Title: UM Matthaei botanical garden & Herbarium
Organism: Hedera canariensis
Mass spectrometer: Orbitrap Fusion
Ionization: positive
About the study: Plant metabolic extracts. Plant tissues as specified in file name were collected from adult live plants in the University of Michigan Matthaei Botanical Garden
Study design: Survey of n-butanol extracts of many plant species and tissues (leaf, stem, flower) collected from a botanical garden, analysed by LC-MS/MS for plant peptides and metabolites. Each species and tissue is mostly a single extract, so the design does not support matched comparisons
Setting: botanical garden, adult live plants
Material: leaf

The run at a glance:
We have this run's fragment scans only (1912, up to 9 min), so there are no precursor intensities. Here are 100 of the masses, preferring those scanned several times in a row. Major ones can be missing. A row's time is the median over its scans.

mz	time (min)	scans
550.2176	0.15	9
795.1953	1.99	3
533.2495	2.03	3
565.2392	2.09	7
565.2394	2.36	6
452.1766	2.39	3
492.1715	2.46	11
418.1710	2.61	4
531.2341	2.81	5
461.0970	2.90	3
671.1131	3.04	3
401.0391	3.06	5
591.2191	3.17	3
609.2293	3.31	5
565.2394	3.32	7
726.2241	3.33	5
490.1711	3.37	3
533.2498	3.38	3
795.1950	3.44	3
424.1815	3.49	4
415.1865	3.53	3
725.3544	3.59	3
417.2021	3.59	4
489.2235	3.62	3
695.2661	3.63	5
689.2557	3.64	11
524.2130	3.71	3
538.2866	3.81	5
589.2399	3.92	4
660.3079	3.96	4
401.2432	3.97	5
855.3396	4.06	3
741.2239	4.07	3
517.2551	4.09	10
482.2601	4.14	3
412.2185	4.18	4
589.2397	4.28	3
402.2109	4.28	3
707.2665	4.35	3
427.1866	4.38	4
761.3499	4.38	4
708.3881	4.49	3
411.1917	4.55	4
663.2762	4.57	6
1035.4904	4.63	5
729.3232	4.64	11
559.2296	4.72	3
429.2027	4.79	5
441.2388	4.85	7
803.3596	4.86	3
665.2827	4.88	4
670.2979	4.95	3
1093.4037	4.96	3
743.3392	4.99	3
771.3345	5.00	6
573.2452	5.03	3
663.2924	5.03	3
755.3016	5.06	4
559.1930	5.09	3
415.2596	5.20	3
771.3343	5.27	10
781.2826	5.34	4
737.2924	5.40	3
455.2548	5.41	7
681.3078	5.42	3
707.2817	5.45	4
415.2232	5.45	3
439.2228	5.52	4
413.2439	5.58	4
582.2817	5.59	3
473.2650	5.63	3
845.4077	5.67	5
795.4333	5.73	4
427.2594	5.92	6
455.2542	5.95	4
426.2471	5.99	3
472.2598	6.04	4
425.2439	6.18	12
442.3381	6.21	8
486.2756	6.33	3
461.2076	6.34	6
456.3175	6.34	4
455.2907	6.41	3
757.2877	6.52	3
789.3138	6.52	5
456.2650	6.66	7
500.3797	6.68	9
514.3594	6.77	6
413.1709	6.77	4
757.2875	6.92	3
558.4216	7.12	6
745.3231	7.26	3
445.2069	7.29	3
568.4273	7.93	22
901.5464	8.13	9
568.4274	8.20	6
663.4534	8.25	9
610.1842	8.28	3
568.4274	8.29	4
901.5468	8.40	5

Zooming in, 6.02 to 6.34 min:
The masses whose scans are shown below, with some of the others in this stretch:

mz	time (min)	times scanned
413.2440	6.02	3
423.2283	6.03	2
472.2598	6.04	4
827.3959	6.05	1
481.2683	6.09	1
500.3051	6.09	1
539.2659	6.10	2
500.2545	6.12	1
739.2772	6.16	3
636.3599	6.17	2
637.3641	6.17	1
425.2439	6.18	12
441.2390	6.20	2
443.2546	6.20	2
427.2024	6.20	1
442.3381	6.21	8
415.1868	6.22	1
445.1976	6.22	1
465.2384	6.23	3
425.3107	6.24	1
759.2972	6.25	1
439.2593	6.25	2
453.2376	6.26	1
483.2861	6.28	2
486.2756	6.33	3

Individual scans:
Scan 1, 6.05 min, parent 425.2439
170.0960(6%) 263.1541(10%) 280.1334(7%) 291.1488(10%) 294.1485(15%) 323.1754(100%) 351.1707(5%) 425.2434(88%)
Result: C25H33N2O4+; most likely C25H32N2O4 as [M+H]+. No structure assigned. (p = 0.81).
Assigned peaks:
m/z 170.0960 C12H12N+
m/z 263.1541 C18H19N2+
m/z 280.1334 C18H18NO2+
m/z 291.1488 C19H19N2O+
m/z 294.1485 C19H20NO2+
m/z 323.1754 C20H23N2O2+
m/z 351.1707 C21H23N2O3+
m/z 425.2434 C25H33N2O4+ (precursor)

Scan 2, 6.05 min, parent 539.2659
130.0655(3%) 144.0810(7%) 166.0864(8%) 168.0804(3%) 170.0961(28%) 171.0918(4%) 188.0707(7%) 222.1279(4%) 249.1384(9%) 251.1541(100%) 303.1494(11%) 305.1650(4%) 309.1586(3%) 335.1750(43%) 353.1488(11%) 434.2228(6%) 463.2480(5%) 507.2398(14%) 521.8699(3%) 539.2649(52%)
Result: C32H35N4O4+; most likely C32H34N4O4 as [M+H]+. No structure assigned. (p = 0.81).
Possible structures for C32H34N4O4 [M+H]+ (probability):
15% CC=C1CN2CCc3c([nH]c4ccccc34)C2CC1C(C(=O)OC)C1NC(C(=O)O)Cc2c1[nH]c1ccccc21 (in silico)
85% other
Assigned peaks:
m/z 144.0810 C10H10N+
m/z 166.0864 C9H12NO2+
m/z 170.0961 C12H12N+
m/z 171.0918 C11H11N2+
m/z 188.0707 C11H10NO2+
m/z 222.1279 C16H16N+
m/z 249.1384 C17H17N2+
m/z 251.1541 C17H19N2+
m/z 303.1494 C20H19N2O+
m/z 305.1650 C20H21N2O+
m/z 335.1750 C21H23N2O2+
m/z 434.2228 C29H28N3O+
m/z 507.2398 C31H31N4O3+
m/z 539.2649 C32H35N4O4+ (precursor)

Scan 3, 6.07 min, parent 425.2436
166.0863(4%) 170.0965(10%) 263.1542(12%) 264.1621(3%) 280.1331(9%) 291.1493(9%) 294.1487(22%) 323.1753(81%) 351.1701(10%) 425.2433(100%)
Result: C25H33N2O4+; most likely C25H32N2O4 as [M+H]+. No structure assigned. (p = 0.81).
Assigned peaks:
m/z 166.0863 C9H12NO2+
m/z 170.0965 C12H12N+
m/z 263.1542 C18H19N2+
m/z 280.1331 C18H18NO2+
m/z 291.1493 C19H19N2O+
m/z 294.1487 C19H20NO2+
m/z 323.1753 C20H23N2O2+
m/z 351.1701 C21H23N2O3+
m/z 425.2433 C25H33N2O4+ (precursor)

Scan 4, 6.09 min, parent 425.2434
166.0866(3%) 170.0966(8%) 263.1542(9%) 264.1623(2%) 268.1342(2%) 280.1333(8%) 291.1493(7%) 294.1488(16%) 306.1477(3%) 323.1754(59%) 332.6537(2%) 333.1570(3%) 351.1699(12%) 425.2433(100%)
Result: C25H33N2O4+; most likely C25H32N2O4 as [M+H]+. No structure assigned. (p = 0.81).
Assigned peaks:
m/z 166.0866 C9H12NO2+
m/z 170.0966 C12H12N+
m/z 263.1542 C18H19N2+
m/z 280.1333 C18H18NO2+
m/z 291.1493 C19H19N2O+
m/z 294.1488 C19H20NO2+
m/z 323.1754 C20H23N2O2+
m/z 351.1699 C21H23N2O3+
m/z 425.2433 C25H33N2O4+ (precursor)

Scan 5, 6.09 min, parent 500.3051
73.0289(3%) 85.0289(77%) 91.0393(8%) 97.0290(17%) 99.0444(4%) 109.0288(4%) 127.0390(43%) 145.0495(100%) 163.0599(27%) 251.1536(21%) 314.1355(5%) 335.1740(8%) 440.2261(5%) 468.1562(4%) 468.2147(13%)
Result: C22H46NO11+; most likely C22H42O11 as [M+NH4]+. No structure assigned. (p = 0.96). Class: Fatty Acyls.
Possible structures for C22H42O11 [M+NH4]+ (probability):
9% decyl beta-maltopyranoside, CCCCCCCCCCOC1OC(CO)C(OC2OC(CO)C(O)C(O)C2O)C(O)C1O
7% CCCCCCCCCCOC1OC(CO)C(O)C(O)C1OC1OC(CO)C(O)C(O)C1O
84% other
Assigned peaks:
m/z 85.0289 C4H5O2+
m/z 91.0393 C3H7O3+
m/z 97.0290 C5H5O2+
m/z 109.0288 C6H5O2+
m/z 127.0390 C6H7O3+
m/z 145.0495 C6H9O4+
m/z 163.0599 C6H11O5+

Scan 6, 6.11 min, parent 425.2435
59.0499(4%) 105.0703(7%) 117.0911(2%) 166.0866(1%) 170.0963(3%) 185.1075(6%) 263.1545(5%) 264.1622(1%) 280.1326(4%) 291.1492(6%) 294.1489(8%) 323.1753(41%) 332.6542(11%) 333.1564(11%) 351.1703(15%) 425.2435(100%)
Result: Ion formula probably C25H33N2O4+. (p = 0.51).
Assigned peaks:
m/z 59.0499 C3H7O+
m/z 105.0703 C8H9+
m/z 170.0963 C12H12N+
m/z 185.1075 C12H13N2+
m/z 263.1545 C18H19N2+
m/z 280.1326 C18H18NO2+
m/z 291.1492 C19H19N2O+
m/z 294.1489 C19H20NO2+
m/z 323.1753 C20H23N2O2+
m/z 351.1703 C21H23N2O3+
m/z 425.2435 C25H33N2O4+ (precursor)

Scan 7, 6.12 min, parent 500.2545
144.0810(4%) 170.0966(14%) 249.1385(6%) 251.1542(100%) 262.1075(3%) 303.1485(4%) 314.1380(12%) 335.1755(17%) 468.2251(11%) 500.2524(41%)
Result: The ion is C30H34N3O4+. (p = 0.97).
Assigned peaks:
m/z 170.0966 C12H12N+
m/z 249.1385 C17H17N2+
m/z 251.1542 C17H19N2+
m/z 314.1380 C18H20NO4+
m/z 335.1755 C21H23N2O2+
m/z 500.2524 C30H34N3O4+ (precursor)

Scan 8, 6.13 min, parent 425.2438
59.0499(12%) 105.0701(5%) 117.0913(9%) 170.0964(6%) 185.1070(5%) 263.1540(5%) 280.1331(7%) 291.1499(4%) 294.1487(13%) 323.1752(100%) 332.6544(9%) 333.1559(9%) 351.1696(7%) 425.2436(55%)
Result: C25H33N2O4+; most likely C25H32N2O4 as [M+H]+. No structure assigned. (p = 0.78).
Assigned peaks:
m/z 59.0499 C3H7O+
m/z 105.0701 C8H9+
m/z 117.0913 C6H13O2+
m/z 170.0964 C12H12N+
m/z 185.1070 C12H13N2+
m/z 263.1540 C18H19N2+
m/z 280.1331 C18H18NO2+
m/z 294.1487 C19H20NO2+
m/z 323.1752 C20H23N2O2+
m/z 351.1696 C21H23N2O3+
m/z 425.2436 C25H33N2O4+ (precursor)

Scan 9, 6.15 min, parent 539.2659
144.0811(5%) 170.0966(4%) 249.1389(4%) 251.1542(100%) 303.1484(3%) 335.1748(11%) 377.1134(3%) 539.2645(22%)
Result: C32H35N4O4+; most likely C32H34N4O4 as [M+H]+. No structure assigned. (p = 0.79).
Possible structures for C32H34N4O4 [M+H]+ (probability):
15% CC=C1CN2CCc3c([nH]c4ccccc34)C2CC1C(C(=O)OC)C1NC(C(=O)O)Cc2c1[nH]c1ccccc21 (in silico)
85% other
Assigned peaks:
m/z 144.0811 C10H10N+
m/z 170.0966 C12H12N+
m/z 251.1542 C17H19N2+
m/z 335.1748 C21H23N2O2+
m/z 539.2645 C32H35N4O4+ (precursor)

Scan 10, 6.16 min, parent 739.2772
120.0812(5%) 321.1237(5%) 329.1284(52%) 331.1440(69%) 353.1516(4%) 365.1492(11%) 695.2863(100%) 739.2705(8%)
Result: Mass differences fit CO2 to 695.2863. Low-mass fragments fit 120.0812 C8H10N+.

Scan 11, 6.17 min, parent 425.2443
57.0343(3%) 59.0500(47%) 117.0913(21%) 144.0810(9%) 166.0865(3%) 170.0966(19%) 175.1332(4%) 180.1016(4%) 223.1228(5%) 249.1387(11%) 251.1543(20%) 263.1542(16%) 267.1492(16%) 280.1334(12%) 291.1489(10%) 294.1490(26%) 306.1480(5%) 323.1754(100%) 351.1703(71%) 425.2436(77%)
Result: Ion formula probably C25H33N2O4+. (p = 0.81).
Assigned peaks:
m/z 59.0500 C3H7O+
m/z 117.0913 C6H13O2+
m/z 144.0810 C10H10N+
m/z 170.0966 C12H12N+
m/z 175.1332 C9H19O3+
m/z 223.1228 C15H15N2+
m/z 249.1387 C17H17N2+
m/z 251.1543 C17H19N2+
m/z 263.1542 C18H19N2+
m/z 267.1492 C17H19N2O+
m/z 280.1334 C18H18NO2+
m/z 291.1489 C19H19N2O+
m/z 294.1490 C19H20NO2+
m/z 323.1754 C20H23N2O2+
m/z 351.1703 C21H23N2O3+
m/z 425.2436 C25H33N2O4+ (precursor)

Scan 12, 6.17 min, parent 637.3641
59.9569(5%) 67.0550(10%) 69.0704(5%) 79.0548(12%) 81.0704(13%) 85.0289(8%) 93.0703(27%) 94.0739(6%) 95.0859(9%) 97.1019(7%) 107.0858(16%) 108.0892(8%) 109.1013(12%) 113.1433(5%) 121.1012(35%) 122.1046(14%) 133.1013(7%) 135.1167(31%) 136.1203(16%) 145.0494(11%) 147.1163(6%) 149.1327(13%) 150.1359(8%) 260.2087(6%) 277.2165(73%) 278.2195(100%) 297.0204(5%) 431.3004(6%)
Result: Low-mass fragments fit 149.1327 C11H17+, 145.0494 C6H9O4+, 135.1167 C10H15+, 133.1013 C10H13+, 121.1012 C9H13+, 109.1013 C8H13+, 107.0858 C8H11+, 95.0859 C7H11+, 93.0703 C7H9+, 85.0289 C4H5O2+, 79.0548 C6H7+, 69.0704 C5H9+. Tentative formulas, best first: C40H49N2O5+ 0.28.

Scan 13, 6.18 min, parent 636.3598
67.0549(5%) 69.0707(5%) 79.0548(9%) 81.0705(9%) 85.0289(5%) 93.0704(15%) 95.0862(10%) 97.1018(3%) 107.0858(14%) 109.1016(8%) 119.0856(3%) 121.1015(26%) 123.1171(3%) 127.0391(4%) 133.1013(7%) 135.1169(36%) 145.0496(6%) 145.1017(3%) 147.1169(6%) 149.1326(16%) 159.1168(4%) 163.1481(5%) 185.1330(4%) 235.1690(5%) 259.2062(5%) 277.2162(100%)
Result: Ion formula probably C30H54NO13+. (p = 0.51).
Assigned peaks:
m/z 67.0549 C5H7+
m/z 69.0707 C5H9+
m/z 79.0548 C6H7+
m/z 81.0705 C6H9+
m/z 85.0289 C4H5O2+
m/z 93.0704 C7H9+
m/z 95.0862 C7H11+
m/z 107.0858 C8H11+
m/z 109.1016 C8H13+
m/z 121.1015 C9H13+
m/z 133.1013 C10H13+
m/z 135.1169 C10H15+
m/z 145.0496 C6H9O4+
m/z 147.1169 C11H15+
m/z 149.1326 C11H17+
m/z 163.1481 C12H19+
m/z 235.1690 C15H23O2+
m/z 259.2062 C18H27O+
m/z 277.2162 C18H29O2+

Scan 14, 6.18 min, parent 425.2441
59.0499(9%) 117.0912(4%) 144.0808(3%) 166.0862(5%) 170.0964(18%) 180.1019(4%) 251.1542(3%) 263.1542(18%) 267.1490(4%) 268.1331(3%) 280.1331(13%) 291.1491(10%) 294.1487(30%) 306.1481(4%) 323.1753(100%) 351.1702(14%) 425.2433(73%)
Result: C25H33N2O4+; most likely C25H32N2O4 as [M+H]+. No structure assigned. (p = 0.81).
Assigned peaks:
m/z 59.0499 C3H7O+
m/z 166.0862 C9H12NO2+
m/z 170.0964 C12H12N+
m/z 263.1542 C18H19N2+
m/z 267.1490 C17H19N2O+
m/z 280.1331 C18H18NO2+
m/z 291.1491 C19H19N2O+
m/z 294.1487 C19H20NO2+
m/z 323.1753 C20H23N2O2+
m/z 351.1702 C21H23N2O3+
m/z 425.2433 C25H33N2O4+ (precursor)

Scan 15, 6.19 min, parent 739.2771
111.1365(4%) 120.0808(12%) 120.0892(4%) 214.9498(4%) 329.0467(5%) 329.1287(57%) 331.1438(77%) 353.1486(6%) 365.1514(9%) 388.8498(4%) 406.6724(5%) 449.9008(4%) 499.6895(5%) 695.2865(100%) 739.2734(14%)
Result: Mass differences fit CO2 to 695.2865. Low-mass fragments fit 120.0808 C8H10N+.

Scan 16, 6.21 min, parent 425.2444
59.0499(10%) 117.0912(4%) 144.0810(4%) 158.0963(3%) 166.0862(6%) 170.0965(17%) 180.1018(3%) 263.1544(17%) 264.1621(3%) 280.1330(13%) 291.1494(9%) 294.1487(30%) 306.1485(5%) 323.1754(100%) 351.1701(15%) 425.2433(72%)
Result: C25H33N2O4+; most likely C25H32N2O4 as [M+H]+. No structure assigned. (p = 0.81).
Assigned peaks:
m/z 59.0499 C3H7O+
m/z 166.0862 C9H12NO2+
m/z 170.0965 C12H12N+
m/z 263.1544 C18H19N2+
m/z 280.1330 C18H18NO2+
m/z 291.1494 C19H19N2O+
m/z 294.1487 C19H20NO2+
m/z 306.1485 C20H20NO2+
m/z 323.1754 C20H23N2O2+
m/z 351.1701 C21H23N2O3+
m/z 425.2433 C25H33N2O4+ (precursor)

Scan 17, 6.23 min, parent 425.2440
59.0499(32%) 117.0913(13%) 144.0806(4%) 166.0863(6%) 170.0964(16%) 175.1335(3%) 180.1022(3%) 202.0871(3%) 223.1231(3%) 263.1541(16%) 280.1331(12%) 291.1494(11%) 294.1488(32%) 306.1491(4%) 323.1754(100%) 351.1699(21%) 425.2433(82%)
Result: C25H33N2O4+; most likely C25H32N2O4 as [M+H]+. No structure assigned. (p = 0.80).
Assigned peaks:
m/z 59.0499 C3H7O+
m/z 117.0913 C6H13O2+
m/z 166.0863 C9H12NO2+
m/z 170.0964 C12H12N+
m/z 263.1541 C18H19N2+
m/z 280.1331 C18H18NO2+
m/z 291.1494 C19H19N2O+
m/z 294.1488 C19H20NO2+
m/z 323.1754 C20H23N2O2+
m/z 351.1699 C21H23N2O3+
m/z 425.2433 C25H33N2O4+ (precursor)

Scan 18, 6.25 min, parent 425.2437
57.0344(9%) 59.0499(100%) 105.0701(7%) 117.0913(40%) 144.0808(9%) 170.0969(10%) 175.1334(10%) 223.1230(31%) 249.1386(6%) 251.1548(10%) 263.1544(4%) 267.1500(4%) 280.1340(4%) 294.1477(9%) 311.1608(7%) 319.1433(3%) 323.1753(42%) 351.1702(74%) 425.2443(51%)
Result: Ion formula probably C25H33N2O4+. (p = 0.81).
Assigned peaks:
m/z 57.0344 C3H5O+
m/z 59.0499 C3H7O+
m/z 105.0701 C8H9+
m/z 117.0913 C6H13O2+
m/z 144.0808 C10H10N+
m/z 170.0969 C12H12N+
m/z 175.1334 C9H19O3+
m/z 223.1230 C15H15N2+
m/z 249.1386 C17H17N2+
m/z 251.1548 C17H19N2+
m/z 280.1340 C18H18NO2+
m/z 323.1753 C20H23N2O2+
m/z 351.1702 C21H23N2O3+
m/z 425.2443 C25H33N2O4+ (precursor)

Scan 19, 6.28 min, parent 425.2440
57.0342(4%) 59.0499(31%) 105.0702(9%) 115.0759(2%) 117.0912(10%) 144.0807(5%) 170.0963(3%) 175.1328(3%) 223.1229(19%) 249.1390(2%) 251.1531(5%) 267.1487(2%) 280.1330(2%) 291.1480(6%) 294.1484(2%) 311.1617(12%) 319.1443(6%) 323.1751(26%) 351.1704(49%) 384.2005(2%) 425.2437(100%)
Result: Ion formula probably C25H33N2O4+. (p = 0.81).
Assigned peaks:
m/z 57.0342 C3H5O+
m/z 59.0499 C3H7O+
m/z 105.0702 C8H9+
m/z 117.0912 C6H13O2+
m/z 144.0807 C10H10N+
m/z 170.0963 C12H12N+
m/z 175.1328 C9H19O3+
m/z 223.1229 C15H15N2+
m/z 249.1390 C17H17N2+
m/z 267.1487 C17H19N2O+
m/z 280.1330 C18H18NO2+
m/z 323.1751 C20H23N2O2+
m/z 351.1704 C21H23N2O3+
m/z 425.2437 C25H33N2O4+ (precursor)

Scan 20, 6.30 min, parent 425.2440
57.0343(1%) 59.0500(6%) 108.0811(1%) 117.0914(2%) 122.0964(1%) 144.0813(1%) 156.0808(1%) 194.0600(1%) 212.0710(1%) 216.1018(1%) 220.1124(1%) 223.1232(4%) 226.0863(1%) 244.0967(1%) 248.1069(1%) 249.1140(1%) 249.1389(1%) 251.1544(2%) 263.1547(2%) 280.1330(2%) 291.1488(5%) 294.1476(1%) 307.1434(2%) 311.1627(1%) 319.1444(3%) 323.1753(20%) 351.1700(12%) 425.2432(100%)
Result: C25H33N2O4+; most likely C25H32N2O4 as [M+H]+. No structure assigned. (p = 0.83).
Assigned peaks:
m/z 59.0500 C3H7O+
m/z 117.0914 C6H13O2+
m/z 122.0964 C8H12N+
m/z 144.0813 C10H10N+
m/z 194.0600 C13H8NO+
m/z 212.0710 C13H10NO2+
m/z 220.1124 C16H14N+
m/z 223.1232 C15H15N2+
m/z 244.0967 C14H14NO3+
m/z 248.1069 C17H14NO+
m/z 249.1389 C17H17N2+
m/z 251.1544 C17H19N2+
m/z 263.1547 C18H19N2+
m/z 280.1330 C18H18NO2+
m/z 291.1488 C19H19N2O+
m/z 307.1434 C19H19N2O2+
m/z 323.1753 C20H23N2O2+
m/z 351.1700 C21H23N2O3+
m/z 425.2432 C25H33N2O4+ (precursor)

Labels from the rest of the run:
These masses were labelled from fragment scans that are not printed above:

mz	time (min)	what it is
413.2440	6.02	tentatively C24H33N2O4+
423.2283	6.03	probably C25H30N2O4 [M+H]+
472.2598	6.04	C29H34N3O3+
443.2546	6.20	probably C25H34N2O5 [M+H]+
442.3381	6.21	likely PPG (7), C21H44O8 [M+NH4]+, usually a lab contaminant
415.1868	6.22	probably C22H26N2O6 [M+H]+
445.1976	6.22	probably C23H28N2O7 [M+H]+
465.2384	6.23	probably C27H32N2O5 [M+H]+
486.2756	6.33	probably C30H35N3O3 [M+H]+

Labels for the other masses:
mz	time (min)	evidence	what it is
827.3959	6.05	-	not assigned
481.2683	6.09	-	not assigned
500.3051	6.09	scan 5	probably C22H42O11 [M+NH4]+
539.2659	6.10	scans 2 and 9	probably C32H34N4O4 [M+H]+
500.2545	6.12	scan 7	C30H34N3O4+
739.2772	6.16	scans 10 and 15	not assigned
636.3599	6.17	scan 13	tentatively C30H54NO13+
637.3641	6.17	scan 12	not assigned
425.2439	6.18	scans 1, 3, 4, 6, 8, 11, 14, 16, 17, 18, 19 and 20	probably C25H32N2O4 [M+H]+
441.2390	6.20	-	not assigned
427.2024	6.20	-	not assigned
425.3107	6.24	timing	probably [M+H]+ of the molecule that gives 442.3381 (likely PPG (7)), usually a lab contaminant
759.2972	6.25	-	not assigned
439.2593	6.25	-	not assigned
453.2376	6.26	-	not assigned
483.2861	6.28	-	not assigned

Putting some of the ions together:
- At 6.21 min, 2 masses probably come from one molecule, likely PPG (7) (C21H44O8), usually a lab contaminant: 442.3381 [M+NH4]+ and 425.3107 [M+H]+.